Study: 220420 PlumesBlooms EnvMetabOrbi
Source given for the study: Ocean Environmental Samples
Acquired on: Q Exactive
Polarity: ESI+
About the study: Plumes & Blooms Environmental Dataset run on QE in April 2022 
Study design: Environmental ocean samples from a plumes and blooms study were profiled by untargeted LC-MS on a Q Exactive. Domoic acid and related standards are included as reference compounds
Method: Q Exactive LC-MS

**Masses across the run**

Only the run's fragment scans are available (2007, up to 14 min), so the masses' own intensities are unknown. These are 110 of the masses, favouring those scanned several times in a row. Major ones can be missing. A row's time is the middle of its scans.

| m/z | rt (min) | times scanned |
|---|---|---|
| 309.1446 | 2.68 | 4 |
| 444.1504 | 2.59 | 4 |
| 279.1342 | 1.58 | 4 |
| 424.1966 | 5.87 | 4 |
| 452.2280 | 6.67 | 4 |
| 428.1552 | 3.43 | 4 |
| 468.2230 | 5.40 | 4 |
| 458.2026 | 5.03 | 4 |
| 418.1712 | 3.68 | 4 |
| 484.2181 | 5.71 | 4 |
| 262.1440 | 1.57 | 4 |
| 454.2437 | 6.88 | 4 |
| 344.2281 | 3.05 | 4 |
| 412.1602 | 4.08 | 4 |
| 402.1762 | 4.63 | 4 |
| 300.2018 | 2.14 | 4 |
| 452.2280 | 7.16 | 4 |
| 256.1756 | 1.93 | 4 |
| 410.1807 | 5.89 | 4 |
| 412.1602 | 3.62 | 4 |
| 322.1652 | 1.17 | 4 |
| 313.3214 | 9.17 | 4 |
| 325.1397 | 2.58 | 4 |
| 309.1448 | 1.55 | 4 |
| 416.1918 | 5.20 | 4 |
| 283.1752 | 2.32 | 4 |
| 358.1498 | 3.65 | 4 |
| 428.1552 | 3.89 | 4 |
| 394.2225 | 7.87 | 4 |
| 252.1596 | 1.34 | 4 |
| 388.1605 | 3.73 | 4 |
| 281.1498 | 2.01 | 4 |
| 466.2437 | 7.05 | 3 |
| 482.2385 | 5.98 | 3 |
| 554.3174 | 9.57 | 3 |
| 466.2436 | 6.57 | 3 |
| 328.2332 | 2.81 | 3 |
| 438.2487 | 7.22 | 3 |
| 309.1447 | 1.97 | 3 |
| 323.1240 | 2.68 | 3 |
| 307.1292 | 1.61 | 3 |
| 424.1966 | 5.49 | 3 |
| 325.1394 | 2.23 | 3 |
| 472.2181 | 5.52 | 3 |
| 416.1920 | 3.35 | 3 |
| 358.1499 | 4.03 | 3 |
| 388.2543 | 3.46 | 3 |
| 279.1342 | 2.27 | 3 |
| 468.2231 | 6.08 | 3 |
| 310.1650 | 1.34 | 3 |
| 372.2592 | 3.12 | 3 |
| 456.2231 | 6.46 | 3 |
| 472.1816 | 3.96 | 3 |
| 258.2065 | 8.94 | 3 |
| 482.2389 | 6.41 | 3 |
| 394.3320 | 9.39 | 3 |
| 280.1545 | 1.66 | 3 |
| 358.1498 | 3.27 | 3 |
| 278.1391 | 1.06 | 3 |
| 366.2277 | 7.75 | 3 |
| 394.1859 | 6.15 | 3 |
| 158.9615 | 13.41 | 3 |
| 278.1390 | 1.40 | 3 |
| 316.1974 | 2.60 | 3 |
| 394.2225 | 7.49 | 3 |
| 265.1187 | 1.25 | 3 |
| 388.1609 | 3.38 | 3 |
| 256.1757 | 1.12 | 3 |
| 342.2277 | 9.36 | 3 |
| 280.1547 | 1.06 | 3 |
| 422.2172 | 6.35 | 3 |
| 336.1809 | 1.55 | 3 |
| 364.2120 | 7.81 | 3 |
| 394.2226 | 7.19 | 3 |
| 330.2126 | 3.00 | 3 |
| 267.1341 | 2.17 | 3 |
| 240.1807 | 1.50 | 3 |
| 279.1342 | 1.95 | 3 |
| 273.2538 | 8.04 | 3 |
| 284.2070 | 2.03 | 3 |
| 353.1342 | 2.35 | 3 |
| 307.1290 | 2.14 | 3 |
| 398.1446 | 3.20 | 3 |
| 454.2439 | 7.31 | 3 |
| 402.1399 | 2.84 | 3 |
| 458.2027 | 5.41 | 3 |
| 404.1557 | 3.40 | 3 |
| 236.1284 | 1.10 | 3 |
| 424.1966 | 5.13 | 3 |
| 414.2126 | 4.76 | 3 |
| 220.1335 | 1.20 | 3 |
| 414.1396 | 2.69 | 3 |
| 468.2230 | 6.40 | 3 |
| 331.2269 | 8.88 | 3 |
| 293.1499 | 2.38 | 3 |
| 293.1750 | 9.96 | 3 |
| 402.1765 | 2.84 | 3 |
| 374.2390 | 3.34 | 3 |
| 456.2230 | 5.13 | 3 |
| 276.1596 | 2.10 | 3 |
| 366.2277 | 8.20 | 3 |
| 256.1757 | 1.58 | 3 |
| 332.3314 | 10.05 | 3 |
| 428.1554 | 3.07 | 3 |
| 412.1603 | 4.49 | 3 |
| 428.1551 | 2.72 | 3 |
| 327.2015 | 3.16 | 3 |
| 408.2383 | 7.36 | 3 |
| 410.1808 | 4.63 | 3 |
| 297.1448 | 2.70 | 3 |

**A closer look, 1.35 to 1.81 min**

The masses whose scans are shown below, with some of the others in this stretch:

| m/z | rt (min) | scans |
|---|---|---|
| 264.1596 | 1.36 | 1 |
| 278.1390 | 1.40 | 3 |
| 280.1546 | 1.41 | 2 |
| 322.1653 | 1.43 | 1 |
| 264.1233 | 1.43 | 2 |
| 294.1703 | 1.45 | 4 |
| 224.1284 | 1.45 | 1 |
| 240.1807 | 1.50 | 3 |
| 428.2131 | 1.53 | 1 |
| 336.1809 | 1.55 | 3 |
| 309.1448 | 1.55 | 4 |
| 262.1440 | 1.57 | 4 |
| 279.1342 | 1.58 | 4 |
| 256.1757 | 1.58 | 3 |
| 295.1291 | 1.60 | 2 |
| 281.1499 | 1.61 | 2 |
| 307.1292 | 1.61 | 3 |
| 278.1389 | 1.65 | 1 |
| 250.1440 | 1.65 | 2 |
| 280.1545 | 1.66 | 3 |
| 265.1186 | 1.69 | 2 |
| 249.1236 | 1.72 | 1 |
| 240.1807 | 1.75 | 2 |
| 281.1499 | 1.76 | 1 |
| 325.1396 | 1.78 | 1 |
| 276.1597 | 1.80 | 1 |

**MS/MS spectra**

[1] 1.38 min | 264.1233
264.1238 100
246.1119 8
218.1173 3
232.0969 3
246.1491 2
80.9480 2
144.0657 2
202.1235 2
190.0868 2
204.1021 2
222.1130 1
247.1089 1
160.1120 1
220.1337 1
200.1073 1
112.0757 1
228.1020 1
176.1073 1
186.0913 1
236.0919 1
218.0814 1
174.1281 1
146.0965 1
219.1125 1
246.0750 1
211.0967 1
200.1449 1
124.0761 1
The ion is C14H18NO4+. Estimated probability 1.00.
Assigned peaks:
- 112.0757: C6H10NO+
- 124.0761: C7H10NO+
- 144.0657: C6H10NO3+
- 146.0965: C10H12N+
- 160.1120: C11H14N+
- 174.1281: C12H16N+ (loss of C2H2O4)
- 176.1073: C11H14NO+ (loss of C3H4O3)
- 186.0913: C12H12NO+ (loss of C2H6O3)
- 190.0868: C11H12NO2+ (loss of C3H6O2)
- 200.1073: C13H14NO+ (loss of CH2O2 + H2O)
- 202.1235: C13H16NO+ (loss of CH2O3)
- 204.1021: C12H14NO2+ (loss of C2H4O2)
- 211.0967: C11H15O4+ (loss of C3H3N)
- 218.0814: C12H12NO3+ (loss of C2H6O)
- 218.1173: C13H16NO2+ (loss of CH2O2)
- 220.1337: C13H18NO2+ (loss of CO2)
- 222.1130: C12H16NO3+ (loss of C2H2O)
- 228.1020: C14H14NO2+ (loss of 2 H2O)
- 232.0969: C13H14NO3+ (loss of CH4O)
- 236.0919: C12H14NO4+ (loss of C2H4)
- 246.1119: C14H16NO3+ (loss of H2O)
- 264.1238: precursor

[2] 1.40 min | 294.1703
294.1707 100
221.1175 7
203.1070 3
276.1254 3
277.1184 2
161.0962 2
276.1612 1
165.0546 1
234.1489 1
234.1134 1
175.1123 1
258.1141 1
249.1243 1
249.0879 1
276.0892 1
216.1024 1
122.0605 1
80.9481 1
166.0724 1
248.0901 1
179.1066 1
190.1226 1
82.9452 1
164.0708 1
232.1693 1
The ion is C16H24NO4+. Estimated probability 0.98.
Assigned peaks:
- 122.0605: C7H8NO+
- 161.0962: C11H13O+
- 164.0708: C9H10NO2+
- 165.0546: C9H9O3+
- 175.1123: C12H15O+
- 179.1066: C11H15O2+
- 190.1226: C12H16NO+
- 203.1070: C13H15O2+ (loss of C3H9NO2)
- 216.1024: C13H14NO2+
- 221.1175: C13H17O3+ (loss of C3H7NO)
- 232.1693: C15H22NO+ (loss of CH2O3)
- 234.1134: C13H16NO3+ (loss of C3H8O)
- 234.1489: C14H20NO2+ (loss of C2H4O2)
- 294.1707: precursor

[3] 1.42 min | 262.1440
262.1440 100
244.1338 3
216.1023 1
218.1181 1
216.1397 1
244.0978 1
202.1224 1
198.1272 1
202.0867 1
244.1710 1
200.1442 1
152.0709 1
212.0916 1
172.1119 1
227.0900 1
The ion is C15H20NO3+. Estimated probability 1.00.
Assigned peaks:
- 152.0709: C8H10NO2+
- 172.1119: C12H14N+ (loss of C3H6O3)
- 198.1272: C14H16N+ (loss of CH2O2 + H2O)
- 200.1442: C14H18N+ (loss of CH2O3)
- 202.0867: C12H12NO2+ (loss of C3H8O)
- 202.1224: C13H16NO+ (loss of C2H4O2)
- 216.1023: C13H14NO2+ (loss of C2H6O)
- 218.1181: C13H16NO2+ (loss of C2H4O)
- 244.1338: C15H18NO2+ (loss of H2O)
- 262.1440: precursor

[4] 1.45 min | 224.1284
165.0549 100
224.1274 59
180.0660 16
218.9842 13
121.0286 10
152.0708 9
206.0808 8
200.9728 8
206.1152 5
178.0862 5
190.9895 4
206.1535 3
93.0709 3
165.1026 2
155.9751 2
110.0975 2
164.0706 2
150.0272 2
Tentative composition C12H18NO3+. This ion alone may not settle the call. Estimated probability 0.78.
Assigned peaks:
- 121.0286: C7H5O2+
- 152.0708: C8H10NO2+ (loss of C4H8O)
- 165.0549: C9H9O3+ (loss of C3H9N)
- 178.0862: C10H12NO2+ (loss of C2H6O)
- 180.0660: C9H10NO3+ (loss of C3H8)
- 224.1274: precursor

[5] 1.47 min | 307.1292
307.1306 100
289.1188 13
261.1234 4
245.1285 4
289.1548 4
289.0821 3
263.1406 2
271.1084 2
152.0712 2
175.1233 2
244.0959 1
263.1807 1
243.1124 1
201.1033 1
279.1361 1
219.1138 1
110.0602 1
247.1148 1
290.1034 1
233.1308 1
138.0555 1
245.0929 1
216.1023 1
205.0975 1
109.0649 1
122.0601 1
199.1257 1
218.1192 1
The ion is C15H19N2O5+. Estimated probability 1.00.
Assigned peaks:
- 109.0649: C7H9O+
- 110.0602: C6H8NO+
- 122.0601: C7H8NO+
- 138.0555: C7H8NO2+
- 152.0712: C8H10NO2+
- 175.1233: C11H15N2+
- 201.1033: C12H13N2O+
- 205.0975: C11H13N2O2+
- 216.1023: C13H14NO2+ (loss of C2H5NO3)
- 219.1138: C12H15N2O2+ (loss of C3H4O3)
- 243.1124: C14H15N2O2+ (loss of CH2O2 + H2O)
- 245.0929: C13H13N2O3+ (loss of C2H6O2)
- 245.1285: C14H17N2O2+ (loss of CH2O3)
- 261.1234: C14H17N2O3+ (loss of CH2O2)
- 271.1084: C15H15N2O3+ (loss of 2 H2O)
- 289.1188: C15H17N2O4+ (loss of H2O)
- 290.1034: C15H16NO5+ (loss of NH3)
- 307.1306: precursor

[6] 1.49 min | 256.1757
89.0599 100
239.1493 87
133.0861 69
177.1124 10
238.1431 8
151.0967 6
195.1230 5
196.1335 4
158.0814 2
Best structure, with high confidence: pentaethylene glycol, OCCOCCOCCOCCOCCO (C10H22O6, [M+NH4]+). Estimated probability 0.91. Class: Organooxygen compounds.
Assigned peaks:
- 89.0599: C4H9O2+ (piece *CCOCCO)
- 133.0861: C6H13O3+ (piece *CCOCCOCCO)
- 151.0967: C6H15O4+ (piece *OCCOCCOCCO)
- 177.1124: C8H17O4+ (piece *CCOCCOCCOCCO)
- 195.1230: C8H19O5+ (piece *OCCOCCOCCOCCO)
- 239.1493: C10H23O6+ (loss of NH3)
Structure candidates for C10H22O6 [M+NH4]+, most likely first:
- pentaethylene glycol, OCCOCCOCCOCCOCCO, p=0.91
- not listed, p=0.09

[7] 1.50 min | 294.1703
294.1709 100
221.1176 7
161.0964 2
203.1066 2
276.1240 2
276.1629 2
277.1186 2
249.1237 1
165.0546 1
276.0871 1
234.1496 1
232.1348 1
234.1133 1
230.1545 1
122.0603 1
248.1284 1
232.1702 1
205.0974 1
The ion is C16H24NO4+. Estimated probability 0.98.
Assigned peaks:
- 122.0603: C7H8NO+
- 161.0964: C11H13O+
- 165.0546: C9H9O3+
- 203.1066: C13H15O2+ (loss of C3H9NO2)
- 221.1176: C13H17O3+ (loss of C3H7NO)
- 230.1545: C15H20NO+ (loss of CH2O2 + H2O)
- 232.1702: C15H22NO+ (loss of CH2O3)
- 234.1133: C13H16NO3+ (loss of C3H8O)
- 234.1496: C14H20NO2+ (loss of C2H4O2)
- 248.1284: C14H18NO3+ (loss of C2H6O)
- 294.1709: precursor

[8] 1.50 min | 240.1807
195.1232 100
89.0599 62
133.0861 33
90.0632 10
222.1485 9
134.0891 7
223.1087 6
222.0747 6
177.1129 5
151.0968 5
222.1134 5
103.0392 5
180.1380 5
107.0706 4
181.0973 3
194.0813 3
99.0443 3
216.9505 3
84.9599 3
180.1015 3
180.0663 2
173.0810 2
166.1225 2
Ion C10H26NO5+, likely [M+NH4]+ of C10H22O5; structure open. Estimated probability 0.92. Class: Organooxygen compounds.
Assigned peaks:
- 89.0599: C4H9O2+
- 103.0392: C4H7O3+
- 107.0706: C4H11O3+
- 151.0968: C6H15O4+ (loss of C4H11NO)
- 177.1129: C8H17O4+
- 195.1232: C8H19O5+ (loss of C2H7N)
Structure candidates for C10H22O5 [M+NH4]+, most likely first:
- 3,6,9,12-Tetraoxatetradecan-1-ol, CCOCCOCCOCCOCCO, p=0.43
- not listed, p=0.57

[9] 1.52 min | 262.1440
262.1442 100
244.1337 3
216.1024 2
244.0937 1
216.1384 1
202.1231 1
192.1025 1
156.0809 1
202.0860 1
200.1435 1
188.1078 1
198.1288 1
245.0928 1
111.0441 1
The ion is C15H20NO3+. Estimated probability 1.00.
Assigned peaks:
- 111.0441: C6H7O2+
- 156.0809: C11H10N+
- 188.1078: C12H14NO+ (loss of C3H6O2)
- 192.1025: C11H14NO2+ (loss of C4H6O)
- 198.1288: C14H16N+ (loss of CH2O2 + H2O)
- 200.1435: C14H18N+ (loss of CH2O3)
- 202.0860: C12H12NO2+ (loss of C3H8O)
- 202.1231: C13H16NO+ (loss of C2H4O2)
- 216.1024: C13H14NO2+ (loss of C2H6O)
- 216.1384: C14H18NO+ (loss of CH2O2)
- 244.1337: C15H18NO2+ (loss of H2O)
- 262.1442: precursor

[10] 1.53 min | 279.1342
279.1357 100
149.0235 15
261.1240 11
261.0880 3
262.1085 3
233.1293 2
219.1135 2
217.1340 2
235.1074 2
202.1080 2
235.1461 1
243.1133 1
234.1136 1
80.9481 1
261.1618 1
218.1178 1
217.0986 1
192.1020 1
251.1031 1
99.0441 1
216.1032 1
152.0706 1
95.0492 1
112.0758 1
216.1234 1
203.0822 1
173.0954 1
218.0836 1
The ion is C14H19N2O4+. Estimated probability 0.95.
Assigned peaks:
- 95.0492: C6H7O+
- 99.0441: C5H7O2+
- 112.0758: C6H10NO+
- 149.0235: C8H5O3+
- 152.0706: C8H10NO2+
- 173.0954: C12H13O+
- 192.1020: C11H14NO2+ (loss of C3H5NO2)
- 202.1080: C9H16NO4+ (loss of C5H3N)
- 203.0822: C11H11N2O2+ (loss of C3H8O2)
- 217.1340: C13H17N2O+ (loss of CH2O3)
- 218.1178: C13H16NO2+ (loss of CH3NO2)
- 219.1135: C12H15N2O2+ (loss of C2H4O2)
- 233.1293: C13H17N2O2+ (loss of CH2O2)
- 234.1136: C13H16NO3+ (loss of CH3NO)
- 235.1074: C12H15N2O3+ (loss of C2H4O)
- 243.1133: C14H15N2O2+ (loss of 2 H2O)
- 251.1031: C12H15N2O4+ (loss of C2H4)
- 261.1240: C14H17N2O3+ (loss of H2O)
- 262.1085: C14H16NO4+ (loss of NH3)
- 279.1357: precursor

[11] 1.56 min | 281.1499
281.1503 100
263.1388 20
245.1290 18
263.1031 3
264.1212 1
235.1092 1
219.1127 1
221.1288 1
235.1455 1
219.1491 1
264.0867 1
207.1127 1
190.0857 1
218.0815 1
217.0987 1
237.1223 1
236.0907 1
The ion is C14H21N2O4+. Estimated probability 0.99.
Assigned peaks:
- 219.1127: C12H15N2O2+ (loss of C2H6O2)
- 219.1491: C13H19N2O+ (loss of CH2O3)
- 221.1288: C12H17N2O2+ (loss of C2H4O2)
- 245.1290: C14H17N2O2+ (loss of 2 H2O)
- 263.1388: C14H19N2O3+ (loss of H2O)
- 281.1503: precursor
Structure candidates for C14H20N2O4 [M+H]+, most likely first:
- NCCCC(NC(Cc1ccccc1)C(=O)O)C(=O)O, p=0.16
- 2,5-bis(propylamino)terephthalic acid, CCCNc1cc(C(=O)O)c(NCCC)cc1C(=O)O, p=0.09
- not listed, p=0.75

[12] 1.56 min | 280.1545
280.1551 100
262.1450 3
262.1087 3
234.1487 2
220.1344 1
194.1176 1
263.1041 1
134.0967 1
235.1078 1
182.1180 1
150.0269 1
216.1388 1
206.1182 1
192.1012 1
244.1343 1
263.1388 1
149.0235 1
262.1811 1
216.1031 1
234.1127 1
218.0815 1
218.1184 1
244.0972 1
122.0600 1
The ion is C15H22NO4+. Estimated probability 0.95.
Assigned peaks:
- 122.0600: C7H8NO+
- 134.0967: C9H12N+
- 149.0235: C8H5O3+
- 182.1180: C10H16NO2+ (loss of C5H6O2)
- 192.1012: C11H14NO2+ (loss of C4H8O2)
- 194.1176: C11H16NO2+ (loss of C4H6O2)
- 206.1182: C12H16NO2+ (loss of C3H6O2)
- 216.1031: C13H14NO2+
- 216.1388: C14H18NO+ (loss of CH2O2 + H2O)
- 218.0815: C12H12NO3+
- 218.1184: C13H16NO2+ (loss of C2H6O2)
- 220.1344: C13H18NO2+ (loss of C2H4O2)
- 234.1127: C13H16NO3+ (loss of C2H6O)
- 234.1487: C14H20NO2+ (loss of CH2O2)
- 244.1343: C15H18NO2+ (loss of 2 H2O)
- 262.1450: C15H20NO3+ (loss of H2O)
- 280.1551: precursor

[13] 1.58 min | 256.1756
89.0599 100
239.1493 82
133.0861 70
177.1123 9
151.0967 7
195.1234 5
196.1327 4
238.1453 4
Best structure, with high confidence: pentaethylene glycol, OCCOCCOCCOCCOCCO (C10H22O6, [M+NH4]+). Estimated probability 0.91. Class: Organooxygen compounds.
Assigned peaks:
- 89.0599: C4H9O2+ (piece *CCOCCO)
- 133.0861: C6H13O3+ (piece *CCOCCOCCO)
- 151.0967: C6H15O4+ (piece *OCCOCCOCCO)
- 177.1123: C8H17O4+ (piece *CCOCCOCCOCCO)
- 195.1234: C8H19O5+ (piece *OCCOCCOCCOCCO)
- 239.1493: C10H23O6+ (loss of NH3)
Structure candidates for C10H22O6 [M+NH4]+, most likely first:
- pentaethylene glycol, OCCOCCOCCOCCOCCO, p=0.91
- not listed, p=0.09

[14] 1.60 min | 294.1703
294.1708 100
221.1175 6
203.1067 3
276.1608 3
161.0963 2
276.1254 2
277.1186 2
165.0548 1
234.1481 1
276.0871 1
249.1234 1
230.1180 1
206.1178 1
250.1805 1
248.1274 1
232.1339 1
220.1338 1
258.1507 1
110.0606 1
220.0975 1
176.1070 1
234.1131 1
The ion is C16H24NO4+. Estimated probability 0.98.
Assigned peaks:
- 110.0606: C6H8NO+
- 161.0963: C11H13O+
- 165.0548: C9H9O3+
- 176.1070: C11H14NO+
- 203.1067: C13H15O2+ (loss of C3H9NO2)
- 206.1178: C12H16NO2+ (loss of C4H8O2)
- 220.0975: C12H14NO3+ (loss of C4H10O)
- 220.1338: C13H18NO2+ (loss of C3H6O2)
- 221.1175: C13H17O3+ (loss of C3H7NO)
- 230.1180: C14H16NO2+
- 232.1339: C14H18NO2+ (loss of C2H6O2)
- 234.1131: C13H16NO3+ (loss of C3H8O)
- 250.1805: C15H24NO2+ (loss of CO2)
- 294.1708: precursor

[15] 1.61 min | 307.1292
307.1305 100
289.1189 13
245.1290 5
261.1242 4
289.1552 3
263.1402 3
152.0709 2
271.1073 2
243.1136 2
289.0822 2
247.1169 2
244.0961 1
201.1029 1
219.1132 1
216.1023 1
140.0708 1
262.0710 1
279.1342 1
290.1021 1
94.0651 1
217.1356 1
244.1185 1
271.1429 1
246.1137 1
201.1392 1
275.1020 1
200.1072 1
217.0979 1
The ion is C15H19N2O5+. Estimated probability 1.00.
Assigned peaks:
- 94.0651: C6H8N+
- 140.0708: C7H10NO2+
- 152.0709: C8H10NO2+
- 200.1072: C13H14NO+
- 201.1029: C12H13N2O+
- 201.1392: C13H17N2+
- 216.1023: C13H14NO2+ (loss of C2H5NO3)
- 217.0979: C12H13N2O2+ (loss of C3H6O3)
- 219.1132: C12H15N2O2+ (loss of C3H4O3)
- 243.1136: C14H15N2O2+ (loss of CH2O2 + H2O)
- 245.1290: C14H17N2O2+ (loss of CH2O3)
- 246.1137: C14H16NO3+ (loss of CH3NO2)
- 261.1242: C14H17N2O3+ (loss of CH2O2)
- 262.0710: C13H12NO5+ (loss of C2H7N)
- 263.1402: C14H19N2O3+ (loss of CO2)
- 271.1073: C15H15N2O3+ (loss of 2 H2O)
- 279.1342: C14H19N2O4+ (loss of CO)
- 289.1189: C15H17N2O4+ (loss of H2O)
- 290.1021: C15H16NO5+ (loss of NH3)
- 307.1305: precursor

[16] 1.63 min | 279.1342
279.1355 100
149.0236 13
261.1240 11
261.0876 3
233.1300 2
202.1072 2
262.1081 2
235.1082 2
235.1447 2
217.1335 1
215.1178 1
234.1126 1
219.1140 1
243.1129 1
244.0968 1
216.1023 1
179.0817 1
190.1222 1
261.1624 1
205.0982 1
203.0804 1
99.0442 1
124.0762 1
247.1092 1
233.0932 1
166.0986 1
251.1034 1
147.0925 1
The ion is C14H19N2O4+. Estimated probability 0.95.
Assigned peaks:
- 99.0442: C5H7O2+
- 124.0762: C7H10NO+
- 147.0925: C9H11N2+
- 149.0236: C8H5O3+
- 179.0817: C9H11N2O2+
- 190.1222: C12H16NO+ (loss of C2H3NO3)
- 202.1072: C9H16NO4+ (loss of C5H3N)
- 205.0982: C11H13N2O2+ (loss of C3H6O2)
- 215.1178: C13H15N2O+ (loss of CH2O2 + H2O)
- 216.1023: C13H14NO2+ (loss of CH5NO2)
- 217.1335: C13H17N2O+ (loss of CH2O3)
- 219.1140: C12H15N2O2+ (loss of C2H4O2)
- 233.0932: C12H13N2O3+ (loss of C2H6O)
- 234.1126: C13H16NO3+ (loss of CH3NO)
- 235.1082: C12H15N2O3+ (loss of C2H4O)
- 235.1447: C13H19N2O2+ (loss of CO2)
- 243.1129: C14H15N2O2+ (loss of 2 H2O)
- 244.0968: C14H14NO3+ (loss of H2O + NH3)
- 251.1034: C12H15N2O4+ (loss of C2H4)
- 261.1240: C14H17N2O3+ (loss of H2O)
- 262.1081: C14H16NO4+ (loss of NH3)
- 279.1355: precursor

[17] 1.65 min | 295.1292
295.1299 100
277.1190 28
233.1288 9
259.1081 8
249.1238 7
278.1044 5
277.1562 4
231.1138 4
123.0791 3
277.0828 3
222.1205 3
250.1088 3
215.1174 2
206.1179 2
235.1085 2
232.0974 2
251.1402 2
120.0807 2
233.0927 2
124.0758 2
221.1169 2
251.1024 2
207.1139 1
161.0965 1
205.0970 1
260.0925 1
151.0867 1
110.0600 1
The ion is C14H19N2O5+. Estimated probability 1.00.
Assigned peaks:
- 110.0600: C6H8NO+
- 120.0807: C8H10N+
- 124.0758: C7H10NO+
- 151.0867: C8H11N2O+
- 161.0965: C11H13O+
- 205.0970: C11H13N2O2+ (loss of C3H6O3)
- 206.1179: C12H16NO2+ (loss of C2H3NO3)
- 207.1139: C11H15N2O2+ (loss of C3H4O3)
- 215.1174: C13H15N2O+ (loss of CH4O4)
- 221.1169: C13H17O3+ (loss of CH2N2O2)
- 231.1138: C13H15N2O2+ (loss of CH2O2 + H2O)
- 232.0974: C13H14NO3+ (loss of CH5NO2)
- 233.0927: C12H13N2O3+ (loss of C2H6O2)
- 233.1288: C13H17N2O2+ (loss of CH2O3)
- 235.1085: C12H15N2O3+ (loss of C2H4O2)
- 249.1238: C13H17N2O3+ (loss of CH2O2)
- 251.1024: C12H15N2O4+ (loss of C2H4O)
- 251.1402: C13H19N2O3+ (loss of CO2)
- 259.1081: C14H15N2O3+ (loss of 2 H2O)
- 260.0925: C14H14NO4+ (loss of H2O + NH3)
- 277.1190: C14H17N2O4+ (loss of H2O)
- 295.1299: precursor

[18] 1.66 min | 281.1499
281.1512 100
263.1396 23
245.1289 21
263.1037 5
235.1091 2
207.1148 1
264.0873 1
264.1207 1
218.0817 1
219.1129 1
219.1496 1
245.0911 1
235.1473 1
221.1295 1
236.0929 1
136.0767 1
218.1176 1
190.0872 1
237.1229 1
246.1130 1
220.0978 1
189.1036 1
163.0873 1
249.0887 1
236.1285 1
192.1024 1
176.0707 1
The ion is C14H21N2O4+. Estimated probability 0.99.
Assigned peaks:
- 218.0817: C12H12NO3+
- 219.1129: C12H15N2O2+ (loss of C2H6O2)
- 219.1496: C13H19N2O+ (loss of CH2O3)
- 245.1289: C14H17N2O2+ (loss of 2 H2O)
- 263.1396: C14H19N2O3+ (loss of H2O)
- 281.1512: precursor
Structure candidates for C14H20N2O4 [M+H]+, most likely first:
- NCCCC(NC(Cc1ccccc1)C(=O)O)C(=O)O, p=0.16
- 2,5-bis(propylamino)terephthalic acid, CCCNc1cc(C(=O)O)c(NCCC)cc1C(=O)O, p=0.09
- not listed, p=0.75

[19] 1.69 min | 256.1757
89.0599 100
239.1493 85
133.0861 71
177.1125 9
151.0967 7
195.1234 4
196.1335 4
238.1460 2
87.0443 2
Best structure, with high confidence: pentaethylene glycol, OCCOCCOCCOCCOCCO (C10H22O6, [M+NH4]+). Estimated probability 0.91. Class: Organooxygen compounds.
Assigned peaks:
- 89.0599: C4H9O2+ (piece *CCOCCO)
- 133.0861: C6H13O3+ (piece *CCOCCOCCO)
- 151.0967: C6H15O4+ (piece *OCCOCCOCCO)
- 177.1125: C8H17O4+ (piece *CCOCCOCCOCCO)
- 195.1234: C8H19O5+ (piece *OCCOCCOCCOCCO)
- 239.1493: C10H23O6+ (loss of NH3)
Structure candidates for C10H22O6 [M+NH4]+, most likely first:
- pentaethylene glycol, OCCOCCOCCOCCOCCO, p=0.91
- not listed, p=0.09

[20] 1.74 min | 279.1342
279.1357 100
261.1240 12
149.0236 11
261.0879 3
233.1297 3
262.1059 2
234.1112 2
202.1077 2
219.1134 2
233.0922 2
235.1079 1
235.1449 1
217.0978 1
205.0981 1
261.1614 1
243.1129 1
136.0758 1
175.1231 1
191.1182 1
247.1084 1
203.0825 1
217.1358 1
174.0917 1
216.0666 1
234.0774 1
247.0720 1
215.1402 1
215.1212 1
The ion is C14H19N2O4+. Estimated probability 0.95.
Assigned peaks:
- 136.0758: C8H10NO+
- 149.0236: C8H5O3+
- 174.0917: C11H12NO+
- 175.1231: C11H15N2+
- 191.1182: C11H15N2O+ (loss of C3H4O3)
- 202.1077: C9H16NO4+ (loss of C5H3N)
- 203.0825: C11H11N2O2+ (loss of C3H8O2)
- 205.0981: C11H13N2O2+ (loss of C3H6O2)
- 216.0666: C12H10NO3+
- 217.0978: C12H13N2O2+ (loss of C2H6O2)
- 219.1134: C12H15N2O2+ (loss of C2H4O2)
- 233.0922: C12H13N2O3+ (loss of C2H6O)
- 233.1297: C13H17N2O2+ (loss of CH2O2)
- 235.1079: C12H15N2O3+ (loss of C2H4O)
- 235.1449: C13H19N2O2+ (loss of CO2)
- 243.1129: C14H15N2O2+ (loss of 2 H2O)
- 247.1084: C13H15N2O3+ (loss of CH4O)
- 261.1240: C14H17N2O3+ (loss of H2O)
- 279.1357: precursor

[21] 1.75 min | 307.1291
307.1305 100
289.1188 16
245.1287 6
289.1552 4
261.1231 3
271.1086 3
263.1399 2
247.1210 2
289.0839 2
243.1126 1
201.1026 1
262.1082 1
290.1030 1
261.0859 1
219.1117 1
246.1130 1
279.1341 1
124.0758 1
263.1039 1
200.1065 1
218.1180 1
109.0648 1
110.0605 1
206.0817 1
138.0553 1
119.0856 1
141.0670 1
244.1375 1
The ion is C15H19N2O5+. Estimated probability 1.00.
Assigned peaks:
- 109.0648: C7H9O+
- 110.0605: C6H8NO+
- 124.0758: C7H10NO+
- 138.0553: C7H8NO2+
- 200.1065: C13H14NO+
- 201.1026: C12H13N2O+
- 206.0817: C11H12NO3+
- 218.1180: C13H16NO2+ (loss of C2H3NO3)
- 243.1126: C14H15N2O2+ (loss of CH2O2 + H2O)
- 245.1287: C14H17N2O2+ (loss of CH2O3)
- 246.1130: C14H16NO3+ (loss of CH3NO2)
- 247.1210: C14H17NO3+•
- 261.1231: C14H17N2O3+ (loss of CH2O2)
- 262.1082: C14H16NO4+ (loss of CH3NO)
- 263.1039: C13H15N2O4+ (loss of C2H4O)
- 263.1399: C14H19N2O3+ (loss of CO2)
- 271.1086: C15H15N2O3+ (loss of 2 H2O)
- 279.1341: C14H19N2O4+ (loss of CO)
- 289.1188: C15H17N2O4+ (loss of H2O)
- 290.1030: C15H16NO5+ (loss of NH3)
- 307.1305: precursor

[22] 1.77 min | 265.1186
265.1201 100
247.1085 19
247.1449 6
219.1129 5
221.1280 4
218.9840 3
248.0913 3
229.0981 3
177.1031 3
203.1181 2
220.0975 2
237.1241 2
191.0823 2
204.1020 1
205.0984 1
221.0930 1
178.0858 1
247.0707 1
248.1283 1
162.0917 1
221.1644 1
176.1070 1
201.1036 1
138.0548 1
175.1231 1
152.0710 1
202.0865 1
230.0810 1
The ion is C13H17N2O4+. Estimated probability 1.00.
Assigned peaks:
- 138.0548: C7H8NO2+
- 152.0710: C8H10NO2+
- 162.0917: C10H12NO+
- 175.1231: C11H15N2+ (loss of C2H2O4)
- 176.1070: C11H14NO+ (loss of C2H3NO3)
- 177.1031: C10H13N2O+ (loss of C3H4O3)
- 178.0858: C10H12NO2+ (loss of C3H5NO2)
- 191.0823: C10H11N2O2+ (loss of C3H6O2)
- 202.0865: C12H12NO2+ (loss of CH5NO2)
- 203.1181: C12H15N2O+ (loss of CH2O3)
- 204.1020: C12H14NO2+ (loss of CH3NO2)
- 205.0984: C11H13N2O2+ (loss of C2H4O2)
- 219.1129: C12H15N2O2+ (loss of CH2O2)
- 220.0975: C12H14NO3+ (loss of CH3NO)
- 221.0930: C11H13N2O3+ (loss of C2H4O)
- 221.1280: C12H17N2O2+ (loss of CO2)
- 229.0981: C13H13N2O2+ (loss of 2 H2O)
- 230.0810: C13H12NO3+ (loss of H2O + NH3)
- 237.1241: C12H17N2O3+ (loss of CO)
- 247.1085: C13H15N2O3+ (loss of H2O)
- 248.0913: C13H14NO4+ (loss of NH3)
- 265.1201: precursor

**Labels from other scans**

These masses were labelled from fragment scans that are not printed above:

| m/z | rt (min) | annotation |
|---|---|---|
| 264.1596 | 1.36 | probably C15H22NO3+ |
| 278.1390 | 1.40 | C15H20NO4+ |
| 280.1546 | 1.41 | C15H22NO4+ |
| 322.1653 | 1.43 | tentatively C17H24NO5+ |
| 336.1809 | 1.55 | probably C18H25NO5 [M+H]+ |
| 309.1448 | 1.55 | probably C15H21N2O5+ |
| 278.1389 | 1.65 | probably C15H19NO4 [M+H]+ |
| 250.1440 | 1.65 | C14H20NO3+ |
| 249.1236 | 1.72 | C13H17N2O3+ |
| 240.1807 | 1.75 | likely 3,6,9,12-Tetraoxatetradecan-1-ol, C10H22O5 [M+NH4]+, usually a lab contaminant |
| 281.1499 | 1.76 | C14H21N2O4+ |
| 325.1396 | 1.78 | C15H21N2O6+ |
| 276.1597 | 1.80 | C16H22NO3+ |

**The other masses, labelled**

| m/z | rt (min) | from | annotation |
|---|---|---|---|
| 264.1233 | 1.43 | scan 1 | C14H18NO4+ |
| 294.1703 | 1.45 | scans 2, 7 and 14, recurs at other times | C16H24NO4+ (perhaps background, or a peak's tail) |
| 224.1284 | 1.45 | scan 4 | tentatively C12H18NO3+ |
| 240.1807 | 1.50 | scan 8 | probably C10H22O5 [M+NH4]+ |
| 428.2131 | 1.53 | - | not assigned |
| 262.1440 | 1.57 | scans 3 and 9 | C15H20NO3+ |
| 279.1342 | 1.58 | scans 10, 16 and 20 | C14H19N2O4+ |
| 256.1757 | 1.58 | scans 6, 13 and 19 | pentaethylene glycol, C10H22O6 [M+NH4]+, usually a lab contaminant |
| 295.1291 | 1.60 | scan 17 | C14H19N2O5+ |
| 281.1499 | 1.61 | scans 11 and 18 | C14H21N2O4+ |
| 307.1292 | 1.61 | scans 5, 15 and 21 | C15H19N2O5+ |
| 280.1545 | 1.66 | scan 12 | C15H22NO4+ |
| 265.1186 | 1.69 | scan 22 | C13H17N2O4+ |